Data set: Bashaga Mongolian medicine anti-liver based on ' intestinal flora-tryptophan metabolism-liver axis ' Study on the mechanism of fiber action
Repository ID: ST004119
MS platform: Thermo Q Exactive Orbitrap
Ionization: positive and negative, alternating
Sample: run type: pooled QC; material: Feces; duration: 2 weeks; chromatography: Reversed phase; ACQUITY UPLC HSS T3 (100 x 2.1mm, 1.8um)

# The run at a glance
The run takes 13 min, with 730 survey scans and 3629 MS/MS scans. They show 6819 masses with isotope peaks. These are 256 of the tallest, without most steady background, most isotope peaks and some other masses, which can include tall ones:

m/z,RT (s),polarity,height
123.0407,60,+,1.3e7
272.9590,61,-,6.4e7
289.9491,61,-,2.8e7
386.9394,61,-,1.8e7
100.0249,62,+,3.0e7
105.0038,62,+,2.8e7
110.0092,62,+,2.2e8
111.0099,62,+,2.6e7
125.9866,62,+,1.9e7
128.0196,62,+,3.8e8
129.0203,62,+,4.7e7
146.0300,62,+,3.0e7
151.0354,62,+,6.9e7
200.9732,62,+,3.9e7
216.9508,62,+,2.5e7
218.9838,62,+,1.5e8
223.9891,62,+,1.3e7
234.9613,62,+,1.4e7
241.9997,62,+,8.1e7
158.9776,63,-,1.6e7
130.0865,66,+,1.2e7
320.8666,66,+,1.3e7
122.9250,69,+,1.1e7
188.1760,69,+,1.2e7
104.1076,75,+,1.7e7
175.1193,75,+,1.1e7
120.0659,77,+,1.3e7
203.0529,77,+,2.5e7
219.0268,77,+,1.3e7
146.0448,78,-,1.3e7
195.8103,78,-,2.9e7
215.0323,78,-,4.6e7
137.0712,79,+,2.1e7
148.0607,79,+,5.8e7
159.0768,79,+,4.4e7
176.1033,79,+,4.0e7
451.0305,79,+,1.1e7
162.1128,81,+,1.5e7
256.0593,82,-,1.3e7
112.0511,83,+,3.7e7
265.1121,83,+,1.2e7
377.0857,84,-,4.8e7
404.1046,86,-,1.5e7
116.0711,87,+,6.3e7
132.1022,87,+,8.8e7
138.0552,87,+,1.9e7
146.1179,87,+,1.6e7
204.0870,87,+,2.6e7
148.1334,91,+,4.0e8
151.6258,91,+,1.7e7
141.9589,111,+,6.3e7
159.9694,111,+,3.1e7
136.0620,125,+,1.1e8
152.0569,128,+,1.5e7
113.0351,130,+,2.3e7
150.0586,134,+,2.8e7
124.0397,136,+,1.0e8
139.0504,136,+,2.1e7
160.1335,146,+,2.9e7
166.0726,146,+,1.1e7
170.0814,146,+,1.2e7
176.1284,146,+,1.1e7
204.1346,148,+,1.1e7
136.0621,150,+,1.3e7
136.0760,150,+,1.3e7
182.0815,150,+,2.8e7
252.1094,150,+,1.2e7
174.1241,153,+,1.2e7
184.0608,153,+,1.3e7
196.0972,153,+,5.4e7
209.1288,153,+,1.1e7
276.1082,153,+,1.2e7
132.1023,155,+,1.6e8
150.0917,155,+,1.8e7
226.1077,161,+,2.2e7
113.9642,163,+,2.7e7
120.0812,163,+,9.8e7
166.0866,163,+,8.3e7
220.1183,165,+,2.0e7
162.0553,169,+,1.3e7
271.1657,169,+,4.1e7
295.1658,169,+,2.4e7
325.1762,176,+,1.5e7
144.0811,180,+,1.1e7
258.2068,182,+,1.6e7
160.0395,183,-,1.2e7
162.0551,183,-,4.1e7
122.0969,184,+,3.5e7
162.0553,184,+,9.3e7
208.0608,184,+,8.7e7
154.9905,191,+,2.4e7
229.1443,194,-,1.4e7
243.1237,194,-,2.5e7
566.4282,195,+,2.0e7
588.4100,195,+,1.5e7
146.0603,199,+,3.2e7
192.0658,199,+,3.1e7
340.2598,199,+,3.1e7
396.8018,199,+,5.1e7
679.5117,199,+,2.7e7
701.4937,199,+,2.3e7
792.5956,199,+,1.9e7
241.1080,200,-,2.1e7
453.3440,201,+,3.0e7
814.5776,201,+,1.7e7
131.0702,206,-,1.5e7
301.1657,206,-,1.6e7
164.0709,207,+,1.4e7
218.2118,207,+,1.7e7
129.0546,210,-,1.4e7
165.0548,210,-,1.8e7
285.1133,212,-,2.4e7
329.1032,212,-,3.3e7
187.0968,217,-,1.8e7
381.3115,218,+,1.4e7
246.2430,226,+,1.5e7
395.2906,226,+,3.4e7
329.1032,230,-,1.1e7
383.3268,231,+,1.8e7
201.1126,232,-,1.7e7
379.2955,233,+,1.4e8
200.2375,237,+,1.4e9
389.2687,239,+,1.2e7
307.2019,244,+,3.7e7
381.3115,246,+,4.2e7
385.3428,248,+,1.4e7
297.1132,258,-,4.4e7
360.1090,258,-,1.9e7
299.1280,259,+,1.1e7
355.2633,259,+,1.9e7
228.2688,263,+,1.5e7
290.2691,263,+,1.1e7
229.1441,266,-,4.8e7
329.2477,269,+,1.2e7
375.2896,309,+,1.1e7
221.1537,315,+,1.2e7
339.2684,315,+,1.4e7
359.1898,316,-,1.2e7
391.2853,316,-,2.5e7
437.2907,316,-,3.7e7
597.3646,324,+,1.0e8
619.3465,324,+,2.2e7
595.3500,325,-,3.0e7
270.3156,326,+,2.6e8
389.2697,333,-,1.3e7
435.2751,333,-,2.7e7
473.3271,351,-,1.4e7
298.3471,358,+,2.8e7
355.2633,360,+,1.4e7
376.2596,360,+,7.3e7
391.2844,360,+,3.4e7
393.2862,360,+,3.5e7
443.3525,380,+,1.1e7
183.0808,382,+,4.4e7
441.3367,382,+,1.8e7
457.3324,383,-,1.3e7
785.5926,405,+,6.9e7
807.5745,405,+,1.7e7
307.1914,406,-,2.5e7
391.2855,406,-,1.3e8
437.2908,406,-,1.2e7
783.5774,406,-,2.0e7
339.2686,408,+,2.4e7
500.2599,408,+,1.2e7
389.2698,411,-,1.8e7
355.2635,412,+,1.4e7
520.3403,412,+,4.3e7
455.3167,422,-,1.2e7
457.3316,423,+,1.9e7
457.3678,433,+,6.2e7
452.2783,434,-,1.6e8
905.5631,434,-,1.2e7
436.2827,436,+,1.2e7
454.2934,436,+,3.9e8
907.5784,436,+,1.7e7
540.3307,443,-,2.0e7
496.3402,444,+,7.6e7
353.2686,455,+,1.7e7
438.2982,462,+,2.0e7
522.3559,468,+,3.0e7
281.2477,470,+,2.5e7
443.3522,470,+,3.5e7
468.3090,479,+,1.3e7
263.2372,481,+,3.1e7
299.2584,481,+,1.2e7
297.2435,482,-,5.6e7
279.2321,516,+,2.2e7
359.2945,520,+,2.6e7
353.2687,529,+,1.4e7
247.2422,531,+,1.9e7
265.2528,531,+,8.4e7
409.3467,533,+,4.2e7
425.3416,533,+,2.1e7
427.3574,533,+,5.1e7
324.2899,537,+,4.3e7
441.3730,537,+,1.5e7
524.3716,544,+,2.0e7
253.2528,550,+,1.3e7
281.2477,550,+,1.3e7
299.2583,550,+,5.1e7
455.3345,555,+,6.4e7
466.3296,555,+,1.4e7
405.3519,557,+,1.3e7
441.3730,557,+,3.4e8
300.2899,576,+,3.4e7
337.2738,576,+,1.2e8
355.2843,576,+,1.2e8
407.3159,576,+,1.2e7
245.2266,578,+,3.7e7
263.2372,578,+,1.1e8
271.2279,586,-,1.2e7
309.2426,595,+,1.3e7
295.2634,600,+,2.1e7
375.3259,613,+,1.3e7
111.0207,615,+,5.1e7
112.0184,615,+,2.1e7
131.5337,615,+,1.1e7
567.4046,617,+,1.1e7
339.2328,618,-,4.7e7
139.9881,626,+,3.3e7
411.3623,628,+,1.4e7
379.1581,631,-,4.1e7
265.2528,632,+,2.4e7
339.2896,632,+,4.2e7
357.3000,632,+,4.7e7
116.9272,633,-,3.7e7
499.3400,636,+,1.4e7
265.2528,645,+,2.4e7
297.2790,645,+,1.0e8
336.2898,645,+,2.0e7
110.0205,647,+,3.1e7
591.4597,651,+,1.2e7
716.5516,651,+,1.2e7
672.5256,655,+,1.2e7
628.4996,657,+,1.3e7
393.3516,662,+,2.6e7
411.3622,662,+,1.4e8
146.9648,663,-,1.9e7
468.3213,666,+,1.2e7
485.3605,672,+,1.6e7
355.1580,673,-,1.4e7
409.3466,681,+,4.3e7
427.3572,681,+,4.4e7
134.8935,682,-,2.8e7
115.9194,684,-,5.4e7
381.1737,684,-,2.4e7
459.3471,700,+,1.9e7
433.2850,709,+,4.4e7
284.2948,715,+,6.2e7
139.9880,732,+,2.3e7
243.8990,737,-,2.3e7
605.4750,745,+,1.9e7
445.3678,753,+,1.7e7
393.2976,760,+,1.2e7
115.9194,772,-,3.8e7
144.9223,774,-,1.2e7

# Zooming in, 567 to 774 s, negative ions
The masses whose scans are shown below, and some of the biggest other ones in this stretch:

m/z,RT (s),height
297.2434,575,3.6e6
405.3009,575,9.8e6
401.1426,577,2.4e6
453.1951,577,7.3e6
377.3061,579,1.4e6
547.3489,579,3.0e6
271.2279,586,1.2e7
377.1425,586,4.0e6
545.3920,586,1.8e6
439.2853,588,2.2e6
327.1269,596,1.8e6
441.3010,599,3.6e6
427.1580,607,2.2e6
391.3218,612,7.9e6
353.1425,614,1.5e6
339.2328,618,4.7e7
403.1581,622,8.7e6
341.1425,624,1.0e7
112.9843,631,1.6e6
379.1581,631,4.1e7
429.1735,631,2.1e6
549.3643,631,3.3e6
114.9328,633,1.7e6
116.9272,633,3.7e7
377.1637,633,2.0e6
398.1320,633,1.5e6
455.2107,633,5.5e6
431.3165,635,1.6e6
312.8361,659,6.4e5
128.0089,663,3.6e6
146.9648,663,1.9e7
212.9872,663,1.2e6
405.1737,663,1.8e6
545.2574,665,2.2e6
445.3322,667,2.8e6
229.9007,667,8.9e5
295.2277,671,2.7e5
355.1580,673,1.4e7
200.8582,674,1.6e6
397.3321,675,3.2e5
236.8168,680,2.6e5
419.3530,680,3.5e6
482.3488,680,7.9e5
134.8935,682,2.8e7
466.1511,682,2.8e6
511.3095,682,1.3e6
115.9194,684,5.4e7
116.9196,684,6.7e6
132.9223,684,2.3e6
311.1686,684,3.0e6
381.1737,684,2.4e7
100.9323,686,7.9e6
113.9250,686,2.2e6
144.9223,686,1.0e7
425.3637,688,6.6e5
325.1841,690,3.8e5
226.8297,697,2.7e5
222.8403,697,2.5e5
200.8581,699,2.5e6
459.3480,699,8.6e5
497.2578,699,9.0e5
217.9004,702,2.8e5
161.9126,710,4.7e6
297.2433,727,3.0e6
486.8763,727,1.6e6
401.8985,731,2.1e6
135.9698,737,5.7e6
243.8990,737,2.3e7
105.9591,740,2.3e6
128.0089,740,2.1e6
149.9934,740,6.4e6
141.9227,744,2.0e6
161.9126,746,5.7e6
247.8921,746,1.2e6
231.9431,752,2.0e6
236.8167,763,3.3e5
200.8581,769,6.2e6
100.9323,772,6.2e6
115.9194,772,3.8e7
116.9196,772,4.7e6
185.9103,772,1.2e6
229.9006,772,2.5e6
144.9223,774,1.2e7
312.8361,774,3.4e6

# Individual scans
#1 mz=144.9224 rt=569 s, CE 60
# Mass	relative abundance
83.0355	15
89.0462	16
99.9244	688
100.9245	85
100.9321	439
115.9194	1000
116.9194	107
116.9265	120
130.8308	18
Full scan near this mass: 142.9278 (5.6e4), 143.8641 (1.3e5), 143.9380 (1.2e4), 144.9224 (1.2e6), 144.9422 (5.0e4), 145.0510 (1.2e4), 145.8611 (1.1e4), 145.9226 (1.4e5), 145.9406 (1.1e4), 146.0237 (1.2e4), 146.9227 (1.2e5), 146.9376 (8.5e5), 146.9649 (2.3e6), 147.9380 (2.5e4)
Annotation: Reads as inorganic or metal-containing ion. Estimated probability 0.80.

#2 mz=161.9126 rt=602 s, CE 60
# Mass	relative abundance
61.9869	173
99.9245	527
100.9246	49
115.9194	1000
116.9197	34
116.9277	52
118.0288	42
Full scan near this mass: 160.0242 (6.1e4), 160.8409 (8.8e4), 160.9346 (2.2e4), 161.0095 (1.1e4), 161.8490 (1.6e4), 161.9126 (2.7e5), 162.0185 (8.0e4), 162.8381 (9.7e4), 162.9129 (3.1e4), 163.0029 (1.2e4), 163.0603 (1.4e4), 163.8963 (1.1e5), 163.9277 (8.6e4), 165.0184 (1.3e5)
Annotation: Reads as inorganic or metal-containing ion. Estimated probability 0.80.

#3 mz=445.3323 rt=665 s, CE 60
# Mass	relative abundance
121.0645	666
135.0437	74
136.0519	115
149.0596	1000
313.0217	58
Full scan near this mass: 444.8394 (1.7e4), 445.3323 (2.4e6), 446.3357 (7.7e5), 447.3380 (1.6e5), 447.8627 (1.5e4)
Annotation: Best ion formula, uncertain: C28H45O4-. A better scan would help confirm this.

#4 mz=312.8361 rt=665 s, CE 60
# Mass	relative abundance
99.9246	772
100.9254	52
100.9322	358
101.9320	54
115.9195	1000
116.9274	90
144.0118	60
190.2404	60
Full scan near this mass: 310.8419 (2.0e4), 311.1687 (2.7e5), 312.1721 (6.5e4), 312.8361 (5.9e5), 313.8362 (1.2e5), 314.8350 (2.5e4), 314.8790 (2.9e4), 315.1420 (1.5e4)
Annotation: Reads as inorganic or metal-containing ion. Estimated probability 0.80.

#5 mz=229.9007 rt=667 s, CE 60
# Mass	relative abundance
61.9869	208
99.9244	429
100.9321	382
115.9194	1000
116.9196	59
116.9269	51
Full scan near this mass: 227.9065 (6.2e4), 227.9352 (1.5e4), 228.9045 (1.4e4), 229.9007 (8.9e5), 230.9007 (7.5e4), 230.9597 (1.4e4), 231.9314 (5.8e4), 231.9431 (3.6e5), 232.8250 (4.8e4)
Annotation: Reads as inorganic or metal-containing ion. Estimated probability 0.80.

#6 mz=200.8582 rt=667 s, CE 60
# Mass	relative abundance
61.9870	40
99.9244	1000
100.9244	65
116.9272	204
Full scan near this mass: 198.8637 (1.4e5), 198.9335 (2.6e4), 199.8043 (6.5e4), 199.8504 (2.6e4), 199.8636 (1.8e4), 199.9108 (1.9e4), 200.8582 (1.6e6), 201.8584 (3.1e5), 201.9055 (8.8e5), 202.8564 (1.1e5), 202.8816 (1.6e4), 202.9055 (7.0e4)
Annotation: Reads as inorganic or metal-containing ion. Estimated probability 0.80.

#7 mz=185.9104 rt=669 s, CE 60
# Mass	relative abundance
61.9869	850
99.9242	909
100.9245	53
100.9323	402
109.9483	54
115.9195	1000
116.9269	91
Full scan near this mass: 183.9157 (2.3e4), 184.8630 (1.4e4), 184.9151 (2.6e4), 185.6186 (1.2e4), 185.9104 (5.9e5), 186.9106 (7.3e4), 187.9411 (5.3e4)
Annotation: Reads as inorganic or metal-containing ion. Estimated probability 0.80.

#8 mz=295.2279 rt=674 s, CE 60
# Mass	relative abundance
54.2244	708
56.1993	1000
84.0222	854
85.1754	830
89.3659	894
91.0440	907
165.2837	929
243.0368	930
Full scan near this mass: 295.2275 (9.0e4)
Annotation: Best ion formula, uncertain: C18H31O3-. Some main peaks are unassigned, so the spectrum may be mixed.

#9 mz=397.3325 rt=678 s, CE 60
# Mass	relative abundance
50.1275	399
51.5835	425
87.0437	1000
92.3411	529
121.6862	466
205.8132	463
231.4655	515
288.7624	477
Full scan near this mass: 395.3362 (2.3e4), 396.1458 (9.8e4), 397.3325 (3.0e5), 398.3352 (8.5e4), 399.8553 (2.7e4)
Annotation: Best ion formula, uncertain: C24H45O4-. Some main peaks are unassigned, so the spectrum may be mixed.

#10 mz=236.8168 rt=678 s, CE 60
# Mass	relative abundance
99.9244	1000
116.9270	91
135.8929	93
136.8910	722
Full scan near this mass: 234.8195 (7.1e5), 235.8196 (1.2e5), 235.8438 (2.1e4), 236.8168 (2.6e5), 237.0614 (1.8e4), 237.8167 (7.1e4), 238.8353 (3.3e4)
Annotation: Reads as inorganic or metal-containing ion. Estimated probability 0.80.

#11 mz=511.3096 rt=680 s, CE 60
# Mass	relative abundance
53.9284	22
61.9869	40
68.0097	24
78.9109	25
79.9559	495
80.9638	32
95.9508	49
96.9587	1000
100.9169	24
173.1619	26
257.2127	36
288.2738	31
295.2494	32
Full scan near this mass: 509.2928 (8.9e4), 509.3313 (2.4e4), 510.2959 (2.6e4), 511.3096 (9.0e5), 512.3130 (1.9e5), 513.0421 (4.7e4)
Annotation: Composition C28H47O6S-; not identified further. This ion alone may not settle the call.

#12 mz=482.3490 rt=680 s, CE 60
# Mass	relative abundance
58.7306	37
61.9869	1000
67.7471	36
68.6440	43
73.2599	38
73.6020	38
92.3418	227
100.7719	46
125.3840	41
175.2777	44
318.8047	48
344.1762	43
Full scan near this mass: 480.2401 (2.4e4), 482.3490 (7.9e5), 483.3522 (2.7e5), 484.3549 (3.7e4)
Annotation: Best ion formula, uncertain: C27H48NO6-.

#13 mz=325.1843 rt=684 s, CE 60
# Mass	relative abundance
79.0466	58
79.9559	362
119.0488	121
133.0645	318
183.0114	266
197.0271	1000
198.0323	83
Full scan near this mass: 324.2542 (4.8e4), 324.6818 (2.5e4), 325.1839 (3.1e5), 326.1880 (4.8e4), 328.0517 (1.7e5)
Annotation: Best ion formula, uncertain: C18H29O3S-. A better scan would help confirm this.

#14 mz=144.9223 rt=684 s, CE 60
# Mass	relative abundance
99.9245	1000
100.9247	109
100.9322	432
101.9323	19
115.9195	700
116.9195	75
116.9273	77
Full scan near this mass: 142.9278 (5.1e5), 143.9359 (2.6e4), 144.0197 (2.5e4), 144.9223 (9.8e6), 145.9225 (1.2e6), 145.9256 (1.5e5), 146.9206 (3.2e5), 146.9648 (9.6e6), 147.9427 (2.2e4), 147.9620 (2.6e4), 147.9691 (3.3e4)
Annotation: Reads as inorganic or metal-containing ion. Estimated probability 0.80.

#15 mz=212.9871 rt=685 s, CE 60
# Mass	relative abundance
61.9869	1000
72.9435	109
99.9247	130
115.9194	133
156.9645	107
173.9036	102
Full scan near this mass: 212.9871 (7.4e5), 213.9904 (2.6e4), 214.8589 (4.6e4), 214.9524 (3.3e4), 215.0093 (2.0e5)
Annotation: Reads as inorganic or metal-containing ion. Estimated probability 0.80.

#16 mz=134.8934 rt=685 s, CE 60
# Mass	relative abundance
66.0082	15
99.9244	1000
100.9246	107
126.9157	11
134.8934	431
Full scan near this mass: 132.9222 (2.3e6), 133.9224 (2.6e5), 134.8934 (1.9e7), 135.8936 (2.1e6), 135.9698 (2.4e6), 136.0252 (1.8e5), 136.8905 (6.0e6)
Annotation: Reads as inorganic or metal-containing ion. A better scan would help confirm this. Estimated probability 0.78.

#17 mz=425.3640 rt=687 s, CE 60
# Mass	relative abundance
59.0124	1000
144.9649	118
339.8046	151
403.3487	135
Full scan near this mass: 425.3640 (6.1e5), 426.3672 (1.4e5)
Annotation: Best ion formula, uncertain: C26H49O4-.

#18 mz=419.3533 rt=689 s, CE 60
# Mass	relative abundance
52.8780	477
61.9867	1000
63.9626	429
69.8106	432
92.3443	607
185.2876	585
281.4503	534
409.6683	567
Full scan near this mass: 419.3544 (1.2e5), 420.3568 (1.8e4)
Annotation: Best ion formula, uncertain: C27H47O3-. Some main peaks are unassigned, so the spectrum may be mixed.

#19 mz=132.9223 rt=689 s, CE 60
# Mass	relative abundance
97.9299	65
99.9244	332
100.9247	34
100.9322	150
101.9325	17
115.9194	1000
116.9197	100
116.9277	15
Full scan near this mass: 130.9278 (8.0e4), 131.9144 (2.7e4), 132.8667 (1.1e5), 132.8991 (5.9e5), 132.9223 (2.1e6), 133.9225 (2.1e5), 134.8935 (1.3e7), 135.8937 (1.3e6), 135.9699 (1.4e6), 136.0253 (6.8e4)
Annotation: Reads as inorganic or metal-containing ion. Estimated probability 0.80.

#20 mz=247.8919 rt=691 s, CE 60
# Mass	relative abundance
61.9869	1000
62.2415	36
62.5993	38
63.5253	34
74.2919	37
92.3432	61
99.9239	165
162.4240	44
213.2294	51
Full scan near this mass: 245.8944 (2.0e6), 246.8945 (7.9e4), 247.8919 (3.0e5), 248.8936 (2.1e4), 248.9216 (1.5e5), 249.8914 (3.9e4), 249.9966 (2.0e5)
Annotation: Reads as inorganic or metal-containing ion. A better scan would help confirm this. Estimated probability 0.78.

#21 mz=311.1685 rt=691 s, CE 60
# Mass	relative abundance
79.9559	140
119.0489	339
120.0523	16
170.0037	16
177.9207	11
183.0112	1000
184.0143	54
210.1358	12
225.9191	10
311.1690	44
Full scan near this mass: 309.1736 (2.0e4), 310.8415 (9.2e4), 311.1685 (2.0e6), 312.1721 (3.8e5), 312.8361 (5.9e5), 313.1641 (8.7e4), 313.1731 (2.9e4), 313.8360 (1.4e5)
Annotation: Composition C17H27O3S-; not identified further. A better scan would help confirm this.

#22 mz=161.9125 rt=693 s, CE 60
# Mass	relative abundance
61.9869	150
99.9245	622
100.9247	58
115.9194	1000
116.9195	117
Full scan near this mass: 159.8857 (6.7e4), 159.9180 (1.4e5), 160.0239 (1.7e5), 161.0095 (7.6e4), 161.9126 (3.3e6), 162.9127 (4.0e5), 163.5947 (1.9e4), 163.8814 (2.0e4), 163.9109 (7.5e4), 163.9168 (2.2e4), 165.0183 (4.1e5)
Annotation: Reads as inorganic or metal-containing ion. Estimated probability 0.80.

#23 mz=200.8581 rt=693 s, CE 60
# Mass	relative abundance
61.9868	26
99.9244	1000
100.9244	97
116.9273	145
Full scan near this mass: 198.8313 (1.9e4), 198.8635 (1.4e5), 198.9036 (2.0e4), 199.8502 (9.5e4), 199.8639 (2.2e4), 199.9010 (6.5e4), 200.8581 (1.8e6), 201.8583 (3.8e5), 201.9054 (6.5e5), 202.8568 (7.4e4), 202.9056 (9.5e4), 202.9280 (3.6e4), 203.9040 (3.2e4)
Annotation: Reads as inorganic or metal-containing ion. Estimated probability 0.80.

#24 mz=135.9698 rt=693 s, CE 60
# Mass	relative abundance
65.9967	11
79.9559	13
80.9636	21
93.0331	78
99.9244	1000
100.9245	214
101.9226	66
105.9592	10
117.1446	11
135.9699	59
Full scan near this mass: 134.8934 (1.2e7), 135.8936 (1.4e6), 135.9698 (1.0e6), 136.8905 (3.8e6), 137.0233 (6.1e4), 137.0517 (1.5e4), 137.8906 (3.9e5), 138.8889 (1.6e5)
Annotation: Reads as inorganic or metal-containing ion. Estimated probability 0.80. The spectrum may be mixed.

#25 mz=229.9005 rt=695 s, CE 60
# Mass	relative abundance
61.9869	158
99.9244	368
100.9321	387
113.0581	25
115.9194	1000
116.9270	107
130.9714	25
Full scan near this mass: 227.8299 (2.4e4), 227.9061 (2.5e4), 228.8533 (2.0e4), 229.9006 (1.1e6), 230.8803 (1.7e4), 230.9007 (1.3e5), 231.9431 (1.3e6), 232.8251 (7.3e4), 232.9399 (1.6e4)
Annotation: Reads as inorganic or metal-containing ion. Estimated probability 0.80.

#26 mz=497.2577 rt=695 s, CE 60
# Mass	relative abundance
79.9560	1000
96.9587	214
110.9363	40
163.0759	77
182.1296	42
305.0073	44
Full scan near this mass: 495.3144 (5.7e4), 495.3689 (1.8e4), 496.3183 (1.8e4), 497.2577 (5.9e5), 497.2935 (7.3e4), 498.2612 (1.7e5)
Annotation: Best ion formula, uncertain: C26H41O7S-. A better scan would help confirm this.

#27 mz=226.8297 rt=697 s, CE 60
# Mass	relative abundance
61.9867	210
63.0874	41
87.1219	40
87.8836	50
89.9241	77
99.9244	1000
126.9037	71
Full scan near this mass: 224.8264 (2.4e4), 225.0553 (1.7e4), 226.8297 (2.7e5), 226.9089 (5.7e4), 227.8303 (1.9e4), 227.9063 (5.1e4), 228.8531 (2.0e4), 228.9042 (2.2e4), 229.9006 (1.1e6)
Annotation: Reads as inorganic or metal-containing ion. Estimated probability 0.80.

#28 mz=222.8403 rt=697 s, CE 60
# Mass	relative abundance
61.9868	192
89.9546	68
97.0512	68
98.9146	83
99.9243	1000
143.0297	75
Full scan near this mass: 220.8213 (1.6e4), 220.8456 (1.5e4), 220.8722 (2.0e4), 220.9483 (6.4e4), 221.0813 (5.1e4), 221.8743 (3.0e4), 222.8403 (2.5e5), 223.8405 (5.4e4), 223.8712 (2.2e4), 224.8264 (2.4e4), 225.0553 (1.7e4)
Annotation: Reads as inorganic or metal-containing ion. Estimated probability 0.65.

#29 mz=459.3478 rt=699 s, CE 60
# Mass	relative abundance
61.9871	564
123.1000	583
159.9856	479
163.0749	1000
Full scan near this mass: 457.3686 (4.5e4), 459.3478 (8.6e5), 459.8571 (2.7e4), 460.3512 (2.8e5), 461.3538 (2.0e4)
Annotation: Best ion formula, uncertain: C29H47O4-. A better scan would help confirm this. Some main peaks are unassigned, so the spectrum may be mixed.

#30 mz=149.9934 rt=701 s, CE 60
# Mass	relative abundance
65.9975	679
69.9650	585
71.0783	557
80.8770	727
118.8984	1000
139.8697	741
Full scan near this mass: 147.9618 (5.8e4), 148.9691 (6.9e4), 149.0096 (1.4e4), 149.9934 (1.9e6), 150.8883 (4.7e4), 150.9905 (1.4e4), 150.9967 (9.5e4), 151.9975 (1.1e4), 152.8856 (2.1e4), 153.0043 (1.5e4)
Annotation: Reads as inorganic or metal-containing ion. Estimated probability 0.65.

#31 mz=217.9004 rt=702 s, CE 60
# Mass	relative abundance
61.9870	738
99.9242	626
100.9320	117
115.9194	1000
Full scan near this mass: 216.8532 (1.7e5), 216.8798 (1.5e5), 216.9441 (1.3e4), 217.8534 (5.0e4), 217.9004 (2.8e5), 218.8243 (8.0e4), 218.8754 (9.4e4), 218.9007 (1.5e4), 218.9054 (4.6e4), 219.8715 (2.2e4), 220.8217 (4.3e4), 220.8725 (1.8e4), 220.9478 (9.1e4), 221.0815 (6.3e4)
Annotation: Reads as inorganic or metal-containing ion. Estimated probability 0.80.

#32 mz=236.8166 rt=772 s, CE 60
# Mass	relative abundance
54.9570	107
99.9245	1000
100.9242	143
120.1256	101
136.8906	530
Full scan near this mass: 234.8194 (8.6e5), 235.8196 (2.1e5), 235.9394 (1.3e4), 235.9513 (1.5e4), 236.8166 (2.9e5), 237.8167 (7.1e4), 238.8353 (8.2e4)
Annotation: Reads as inorganic or metal-containing ion. Estimated probability 0.80.

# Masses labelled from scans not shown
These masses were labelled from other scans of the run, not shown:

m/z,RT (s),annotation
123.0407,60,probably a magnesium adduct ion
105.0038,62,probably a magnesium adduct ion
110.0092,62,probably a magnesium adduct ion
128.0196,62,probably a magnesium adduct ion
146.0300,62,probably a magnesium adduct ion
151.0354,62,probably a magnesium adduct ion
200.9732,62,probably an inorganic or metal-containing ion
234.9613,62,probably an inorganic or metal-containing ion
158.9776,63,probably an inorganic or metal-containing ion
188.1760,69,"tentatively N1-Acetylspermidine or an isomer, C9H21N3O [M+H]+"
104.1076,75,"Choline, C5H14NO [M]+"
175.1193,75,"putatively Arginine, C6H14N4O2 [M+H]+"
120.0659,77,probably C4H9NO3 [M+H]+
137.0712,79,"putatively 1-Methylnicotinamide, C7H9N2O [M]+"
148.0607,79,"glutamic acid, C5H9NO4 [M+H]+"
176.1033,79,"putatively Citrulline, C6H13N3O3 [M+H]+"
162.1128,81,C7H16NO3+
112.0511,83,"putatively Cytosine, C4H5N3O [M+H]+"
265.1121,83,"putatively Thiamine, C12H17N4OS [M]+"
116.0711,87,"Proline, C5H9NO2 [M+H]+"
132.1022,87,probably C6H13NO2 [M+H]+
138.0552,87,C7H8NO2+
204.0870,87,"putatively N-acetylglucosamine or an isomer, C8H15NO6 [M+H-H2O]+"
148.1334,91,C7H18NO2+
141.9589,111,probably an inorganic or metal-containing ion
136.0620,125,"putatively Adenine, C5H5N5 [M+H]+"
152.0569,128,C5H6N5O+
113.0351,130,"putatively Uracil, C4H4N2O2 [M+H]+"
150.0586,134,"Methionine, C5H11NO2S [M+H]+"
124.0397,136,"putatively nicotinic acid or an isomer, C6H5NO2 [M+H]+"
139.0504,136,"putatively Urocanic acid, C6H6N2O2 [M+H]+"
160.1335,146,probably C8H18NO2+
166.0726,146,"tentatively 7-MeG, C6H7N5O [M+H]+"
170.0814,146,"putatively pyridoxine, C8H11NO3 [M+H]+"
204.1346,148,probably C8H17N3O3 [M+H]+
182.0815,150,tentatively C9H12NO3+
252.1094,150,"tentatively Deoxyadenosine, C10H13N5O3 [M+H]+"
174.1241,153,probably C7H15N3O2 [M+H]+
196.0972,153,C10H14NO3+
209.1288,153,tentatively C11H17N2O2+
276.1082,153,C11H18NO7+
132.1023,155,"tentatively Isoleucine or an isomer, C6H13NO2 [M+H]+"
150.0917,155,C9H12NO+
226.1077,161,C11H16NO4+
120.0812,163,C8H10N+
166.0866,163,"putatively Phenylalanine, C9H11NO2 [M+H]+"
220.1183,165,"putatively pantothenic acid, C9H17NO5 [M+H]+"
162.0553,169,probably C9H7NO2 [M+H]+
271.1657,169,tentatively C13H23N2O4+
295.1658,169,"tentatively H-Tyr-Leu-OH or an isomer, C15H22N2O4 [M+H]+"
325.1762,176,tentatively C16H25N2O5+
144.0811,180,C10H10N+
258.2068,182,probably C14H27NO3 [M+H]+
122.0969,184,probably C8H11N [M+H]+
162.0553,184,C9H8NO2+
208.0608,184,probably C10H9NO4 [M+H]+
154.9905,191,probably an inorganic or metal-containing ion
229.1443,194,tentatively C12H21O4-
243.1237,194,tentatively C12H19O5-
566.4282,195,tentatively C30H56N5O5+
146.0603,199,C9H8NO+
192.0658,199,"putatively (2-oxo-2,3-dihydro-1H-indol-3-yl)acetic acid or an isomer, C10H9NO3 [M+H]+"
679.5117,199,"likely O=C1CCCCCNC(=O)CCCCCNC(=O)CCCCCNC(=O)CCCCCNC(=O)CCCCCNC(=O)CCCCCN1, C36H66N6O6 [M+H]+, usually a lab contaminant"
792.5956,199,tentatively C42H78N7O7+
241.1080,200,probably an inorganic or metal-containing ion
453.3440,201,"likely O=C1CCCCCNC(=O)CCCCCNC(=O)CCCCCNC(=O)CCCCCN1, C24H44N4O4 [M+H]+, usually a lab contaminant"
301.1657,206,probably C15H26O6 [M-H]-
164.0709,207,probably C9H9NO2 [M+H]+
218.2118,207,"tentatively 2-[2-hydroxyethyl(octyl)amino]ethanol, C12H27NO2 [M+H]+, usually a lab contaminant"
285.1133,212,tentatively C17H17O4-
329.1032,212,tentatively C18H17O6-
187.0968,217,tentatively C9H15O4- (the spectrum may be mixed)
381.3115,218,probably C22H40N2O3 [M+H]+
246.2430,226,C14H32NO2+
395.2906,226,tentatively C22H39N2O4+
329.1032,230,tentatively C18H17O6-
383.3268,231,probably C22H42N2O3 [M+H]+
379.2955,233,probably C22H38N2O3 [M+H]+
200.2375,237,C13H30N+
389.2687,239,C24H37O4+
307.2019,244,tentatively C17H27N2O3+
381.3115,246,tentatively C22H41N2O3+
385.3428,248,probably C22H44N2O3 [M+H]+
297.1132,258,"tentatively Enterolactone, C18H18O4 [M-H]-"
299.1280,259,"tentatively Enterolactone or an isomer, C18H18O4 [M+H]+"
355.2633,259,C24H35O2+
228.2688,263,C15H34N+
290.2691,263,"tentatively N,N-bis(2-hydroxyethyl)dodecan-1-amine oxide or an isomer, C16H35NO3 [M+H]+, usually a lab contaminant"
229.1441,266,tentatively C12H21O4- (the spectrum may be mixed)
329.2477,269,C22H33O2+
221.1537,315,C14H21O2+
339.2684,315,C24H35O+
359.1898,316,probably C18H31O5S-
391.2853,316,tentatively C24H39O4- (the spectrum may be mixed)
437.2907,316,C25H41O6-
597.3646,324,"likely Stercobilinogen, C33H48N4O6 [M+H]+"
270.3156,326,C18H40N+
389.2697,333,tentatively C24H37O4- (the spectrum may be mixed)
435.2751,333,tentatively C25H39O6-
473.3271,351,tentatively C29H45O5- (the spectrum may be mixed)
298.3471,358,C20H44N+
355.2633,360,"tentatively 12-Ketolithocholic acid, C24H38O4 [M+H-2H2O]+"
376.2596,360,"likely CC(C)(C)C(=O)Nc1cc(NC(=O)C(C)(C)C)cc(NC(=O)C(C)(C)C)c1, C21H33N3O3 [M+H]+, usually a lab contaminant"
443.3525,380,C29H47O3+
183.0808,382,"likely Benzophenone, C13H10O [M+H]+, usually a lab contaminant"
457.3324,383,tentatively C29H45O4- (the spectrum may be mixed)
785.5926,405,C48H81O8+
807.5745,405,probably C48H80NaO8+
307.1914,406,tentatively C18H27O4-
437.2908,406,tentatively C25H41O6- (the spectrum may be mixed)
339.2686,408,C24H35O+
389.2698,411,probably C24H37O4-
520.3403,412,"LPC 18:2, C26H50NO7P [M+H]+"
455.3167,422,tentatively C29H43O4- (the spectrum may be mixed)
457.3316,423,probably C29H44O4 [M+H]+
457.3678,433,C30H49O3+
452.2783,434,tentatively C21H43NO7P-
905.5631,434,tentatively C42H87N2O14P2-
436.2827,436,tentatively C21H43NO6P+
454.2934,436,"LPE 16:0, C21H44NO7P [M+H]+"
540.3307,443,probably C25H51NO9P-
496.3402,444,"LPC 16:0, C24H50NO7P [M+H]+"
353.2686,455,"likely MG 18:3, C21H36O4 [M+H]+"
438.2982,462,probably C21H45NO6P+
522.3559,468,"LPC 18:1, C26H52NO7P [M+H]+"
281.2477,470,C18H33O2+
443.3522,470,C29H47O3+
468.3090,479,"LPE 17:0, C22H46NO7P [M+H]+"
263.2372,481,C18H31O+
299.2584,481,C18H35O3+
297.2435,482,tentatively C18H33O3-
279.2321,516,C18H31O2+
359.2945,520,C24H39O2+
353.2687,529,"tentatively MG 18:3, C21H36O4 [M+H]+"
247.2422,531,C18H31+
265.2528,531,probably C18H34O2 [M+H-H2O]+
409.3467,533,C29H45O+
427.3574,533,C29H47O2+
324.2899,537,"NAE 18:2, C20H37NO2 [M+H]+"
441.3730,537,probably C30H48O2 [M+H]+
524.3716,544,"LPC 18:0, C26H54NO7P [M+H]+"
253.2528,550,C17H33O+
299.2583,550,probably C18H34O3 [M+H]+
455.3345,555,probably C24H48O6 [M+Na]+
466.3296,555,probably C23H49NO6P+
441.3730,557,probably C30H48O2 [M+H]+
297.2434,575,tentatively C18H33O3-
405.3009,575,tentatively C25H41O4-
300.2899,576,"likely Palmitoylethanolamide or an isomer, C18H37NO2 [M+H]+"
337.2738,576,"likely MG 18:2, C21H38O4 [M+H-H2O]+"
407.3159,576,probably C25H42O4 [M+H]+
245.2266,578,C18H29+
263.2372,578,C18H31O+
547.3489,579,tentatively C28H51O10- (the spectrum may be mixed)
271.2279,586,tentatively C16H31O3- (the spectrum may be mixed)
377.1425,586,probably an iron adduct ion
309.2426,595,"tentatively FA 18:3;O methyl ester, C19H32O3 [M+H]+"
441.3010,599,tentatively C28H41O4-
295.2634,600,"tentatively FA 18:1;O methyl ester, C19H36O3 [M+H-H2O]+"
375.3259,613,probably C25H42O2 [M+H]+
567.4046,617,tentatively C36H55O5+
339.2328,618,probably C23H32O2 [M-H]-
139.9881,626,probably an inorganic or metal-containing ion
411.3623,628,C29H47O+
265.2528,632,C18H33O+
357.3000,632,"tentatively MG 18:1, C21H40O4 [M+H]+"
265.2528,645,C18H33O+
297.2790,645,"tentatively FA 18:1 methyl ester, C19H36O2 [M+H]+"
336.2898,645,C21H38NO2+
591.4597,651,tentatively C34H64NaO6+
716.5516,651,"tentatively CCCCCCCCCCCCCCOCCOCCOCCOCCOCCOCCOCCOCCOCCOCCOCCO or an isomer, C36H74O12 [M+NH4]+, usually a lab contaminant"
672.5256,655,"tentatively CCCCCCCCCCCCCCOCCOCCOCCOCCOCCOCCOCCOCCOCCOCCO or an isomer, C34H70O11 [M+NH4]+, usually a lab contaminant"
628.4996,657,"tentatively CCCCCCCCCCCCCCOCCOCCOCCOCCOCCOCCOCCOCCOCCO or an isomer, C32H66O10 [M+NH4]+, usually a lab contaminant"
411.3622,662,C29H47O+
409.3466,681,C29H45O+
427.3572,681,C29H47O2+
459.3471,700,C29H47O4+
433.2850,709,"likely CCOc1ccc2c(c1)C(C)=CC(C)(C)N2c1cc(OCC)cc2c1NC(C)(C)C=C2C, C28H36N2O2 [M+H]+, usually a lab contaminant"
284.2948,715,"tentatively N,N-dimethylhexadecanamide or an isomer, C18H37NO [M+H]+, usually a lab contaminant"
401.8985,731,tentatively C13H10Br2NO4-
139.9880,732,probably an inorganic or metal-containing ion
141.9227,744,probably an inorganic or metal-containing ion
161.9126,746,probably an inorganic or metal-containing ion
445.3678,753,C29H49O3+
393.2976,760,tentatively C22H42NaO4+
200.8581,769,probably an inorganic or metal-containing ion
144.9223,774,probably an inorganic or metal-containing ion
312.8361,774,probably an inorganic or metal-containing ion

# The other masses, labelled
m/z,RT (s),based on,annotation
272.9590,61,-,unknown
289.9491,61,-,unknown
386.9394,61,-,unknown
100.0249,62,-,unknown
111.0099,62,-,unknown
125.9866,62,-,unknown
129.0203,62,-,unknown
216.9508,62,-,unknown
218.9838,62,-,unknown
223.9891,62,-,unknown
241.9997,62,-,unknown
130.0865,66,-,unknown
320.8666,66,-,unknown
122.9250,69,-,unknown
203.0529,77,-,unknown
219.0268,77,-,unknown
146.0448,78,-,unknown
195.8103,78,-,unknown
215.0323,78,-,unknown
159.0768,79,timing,probably [M+H-NH3]+ of the molecule that gives 176.1033 (putatively Citrulline)
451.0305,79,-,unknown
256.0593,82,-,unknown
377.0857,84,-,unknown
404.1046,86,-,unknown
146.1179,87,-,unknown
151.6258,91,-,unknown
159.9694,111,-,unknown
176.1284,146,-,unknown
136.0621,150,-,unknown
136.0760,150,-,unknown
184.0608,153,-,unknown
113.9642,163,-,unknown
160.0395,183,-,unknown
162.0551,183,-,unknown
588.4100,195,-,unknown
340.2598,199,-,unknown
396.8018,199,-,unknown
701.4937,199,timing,"probably [M+Na]+ of the molecule that gives 679.5117 (C36H66N6O6), usually a lab contaminant"
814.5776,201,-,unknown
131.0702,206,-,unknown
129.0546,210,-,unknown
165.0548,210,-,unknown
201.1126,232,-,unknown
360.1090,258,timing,probably [M+NO3]- of the molecule that gives 297.1132 (tentatively Enterolactone)
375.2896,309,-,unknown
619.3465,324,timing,probably [M+Na]+ of the molecule that gives 597.3646 (likely Stercobilinogen)
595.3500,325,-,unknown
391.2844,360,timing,probably [M+H]+ of the molecule that gives 355.2633 (tentatively 12-Ketolithocholic acid)
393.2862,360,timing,"probably [M+NH4]+ of the molecule that gives 376.2596 (C21H33N3O3), usually a lab contaminant"
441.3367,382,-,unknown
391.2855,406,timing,probably [M-H]- of the molecule that gives 437.2908 (tentatively C24H40O4)
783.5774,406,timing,probably [2M-H]- of the molecule that gives 437.2908 (tentatively C24H40O4)
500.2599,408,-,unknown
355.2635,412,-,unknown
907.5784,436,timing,probably [2M+H]+ of the molecule that gives 454.2934 (LPE 16:0)
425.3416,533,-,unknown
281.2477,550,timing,probably [M+H-H2O]+ of the molecule that gives 299.2583 (C18H34O3)
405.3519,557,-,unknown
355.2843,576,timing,probably [M+H]+ of the molecule that gives 337.2738 (likely MG 18:2)
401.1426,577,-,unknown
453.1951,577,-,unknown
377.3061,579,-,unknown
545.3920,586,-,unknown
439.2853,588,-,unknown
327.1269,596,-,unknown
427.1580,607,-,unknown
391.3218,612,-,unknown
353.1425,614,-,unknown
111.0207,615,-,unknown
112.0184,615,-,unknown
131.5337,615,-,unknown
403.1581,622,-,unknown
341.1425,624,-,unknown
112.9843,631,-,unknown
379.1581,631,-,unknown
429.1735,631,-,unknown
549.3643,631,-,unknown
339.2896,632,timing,probably [M+H-H2O]+ of the molecule that gives 357.3000 (tentatively MG 18:1)
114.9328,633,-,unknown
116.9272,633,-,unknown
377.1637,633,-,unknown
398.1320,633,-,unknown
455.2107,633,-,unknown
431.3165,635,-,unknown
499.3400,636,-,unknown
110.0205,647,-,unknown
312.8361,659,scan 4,probably an inorganic or metal-containing ion
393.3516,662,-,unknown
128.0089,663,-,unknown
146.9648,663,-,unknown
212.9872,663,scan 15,probably an inorganic or metal-containing ion
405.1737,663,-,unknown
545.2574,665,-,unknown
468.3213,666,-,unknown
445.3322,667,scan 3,tentatively C28H45O4-
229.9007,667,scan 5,probably an inorganic or metal-containing ion
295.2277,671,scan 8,tentatively C18H31O3- (the spectrum may be mixed)
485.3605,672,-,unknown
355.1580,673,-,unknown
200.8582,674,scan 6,probably an inorganic or metal-containing ion
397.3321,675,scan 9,tentatively C24H45O4- (the spectrum may be mixed)
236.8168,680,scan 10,probably an inorganic or metal-containing ion
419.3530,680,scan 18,tentatively C27H47O3- (the spectrum may be mixed)
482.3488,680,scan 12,tentatively C27H48NO6-
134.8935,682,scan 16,probably an inorganic or metal-containing ion
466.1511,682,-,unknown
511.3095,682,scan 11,probably C28H47O6S-
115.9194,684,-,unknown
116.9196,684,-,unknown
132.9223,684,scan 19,probably an inorganic or metal-containing ion
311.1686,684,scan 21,probably C17H27O3S-
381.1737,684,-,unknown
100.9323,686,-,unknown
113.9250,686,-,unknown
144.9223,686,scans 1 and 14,probably an inorganic or metal-containing ion
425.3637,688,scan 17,tentatively C26H49O4-
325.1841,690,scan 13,tentatively C18H29O3S-
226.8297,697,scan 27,probably an inorganic or metal-containing ion
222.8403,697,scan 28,probably an inorganic or metal-containing ion
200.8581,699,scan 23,probably an inorganic or metal-containing ion
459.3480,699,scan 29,tentatively C29H47O4- (the spectrum may be mixed)
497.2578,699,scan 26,tentatively C26H41O7S-
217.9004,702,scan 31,probably an inorganic or metal-containing ion
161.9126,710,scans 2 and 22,probably an inorganic or metal-containing ion
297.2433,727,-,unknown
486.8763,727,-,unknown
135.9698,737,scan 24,probably an inorganic or metal-containing ion
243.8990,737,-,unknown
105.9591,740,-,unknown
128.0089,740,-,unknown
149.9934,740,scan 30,probably an inorganic or metal-containing ion
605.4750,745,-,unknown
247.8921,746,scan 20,probably an inorganic or metal-containing ion
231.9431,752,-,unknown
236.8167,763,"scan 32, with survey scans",probably an isotope peak of 234.8194
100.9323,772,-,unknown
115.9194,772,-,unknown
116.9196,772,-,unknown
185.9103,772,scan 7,probably an inorganic or metal-containing ion
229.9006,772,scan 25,probably an inorganic or metal-containing ion

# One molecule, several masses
- At 79 s, 2 masses probably come from one molecule, putatively Citrulline (C6H13N3O3): 176.1033 [M+H]+ and 159.0768 [M+H-NH3]+.
- At 199 s, 2 masses probably come from one molecule, likely O=C1CCCCCNC(=O)CCCCCNC(=O)CCCCCNC(=O)CCCCCNC(=O)CCCCCNC(=O)CCCCCN1 (C36H66N6O6), usually a lab contaminant: 679.5117 [M+H]+ and 701.4937 [M+Na]+.
- At 258 s, 2 masses probably come from one molecule, tentatively Enterolactone (C18H18O4): 297.1132 [M-H]- and 360.1090 [M+NO3]-.
- At 324 s, 2 masses probably come from one molecule, likely Stercobilinogen (C33H48N4O6): 597.3646 [M+H]+ and 619.3465 [M+Na]+.
- At 360 s, 2 masses probably come from one molecule, likely CC(C)(C)C(=O)Nc1cc(NC(=O)C(C)(C)C)cc(NC(=O)C(C)(C)C)c1 (C21H33N3O3), usually a lab contaminant: 376.2596 [M+H]+ and 393.2862 [M+NH4]+.
- At 360 s, 2 masses probably come from one molecule, tentatively 12-Ketolithocholic acid (C24H38O4): 355.2633 [M+H-2H2O]+ and 391.2844 [M+H]+.
- At 406 s, 3 masses probably come from one molecule, C24H40O4: 437.2908 [M+HCOO]-, 391.2855 [M-H]- and 783.5774 [2M-H]-.
- At 436 s, 2 masses probably come from one molecule, LPE 16:0 (C21H44NO7P): 454.2934 [M+H]+ and 907.5784 [2M+H]+.
- At 550 s, 2 masses probably come from one molecule, C18H34O3: 299.2583 [M+H]+ and 281.2477 [M+H-H2O]+.
- At 576 s, 2 masses probably come from one molecule, likely MG 18:2 (C21H38O4): 337.2738 [M+H-H2O]+ and 355.2843 [M+H]+.
- At 632 s, 2 masses probably come from one molecule, tentatively MG 18:1 (C21H40O4): 357.3000 [M+H]+ and 339.2896 [M+H-H2O]+.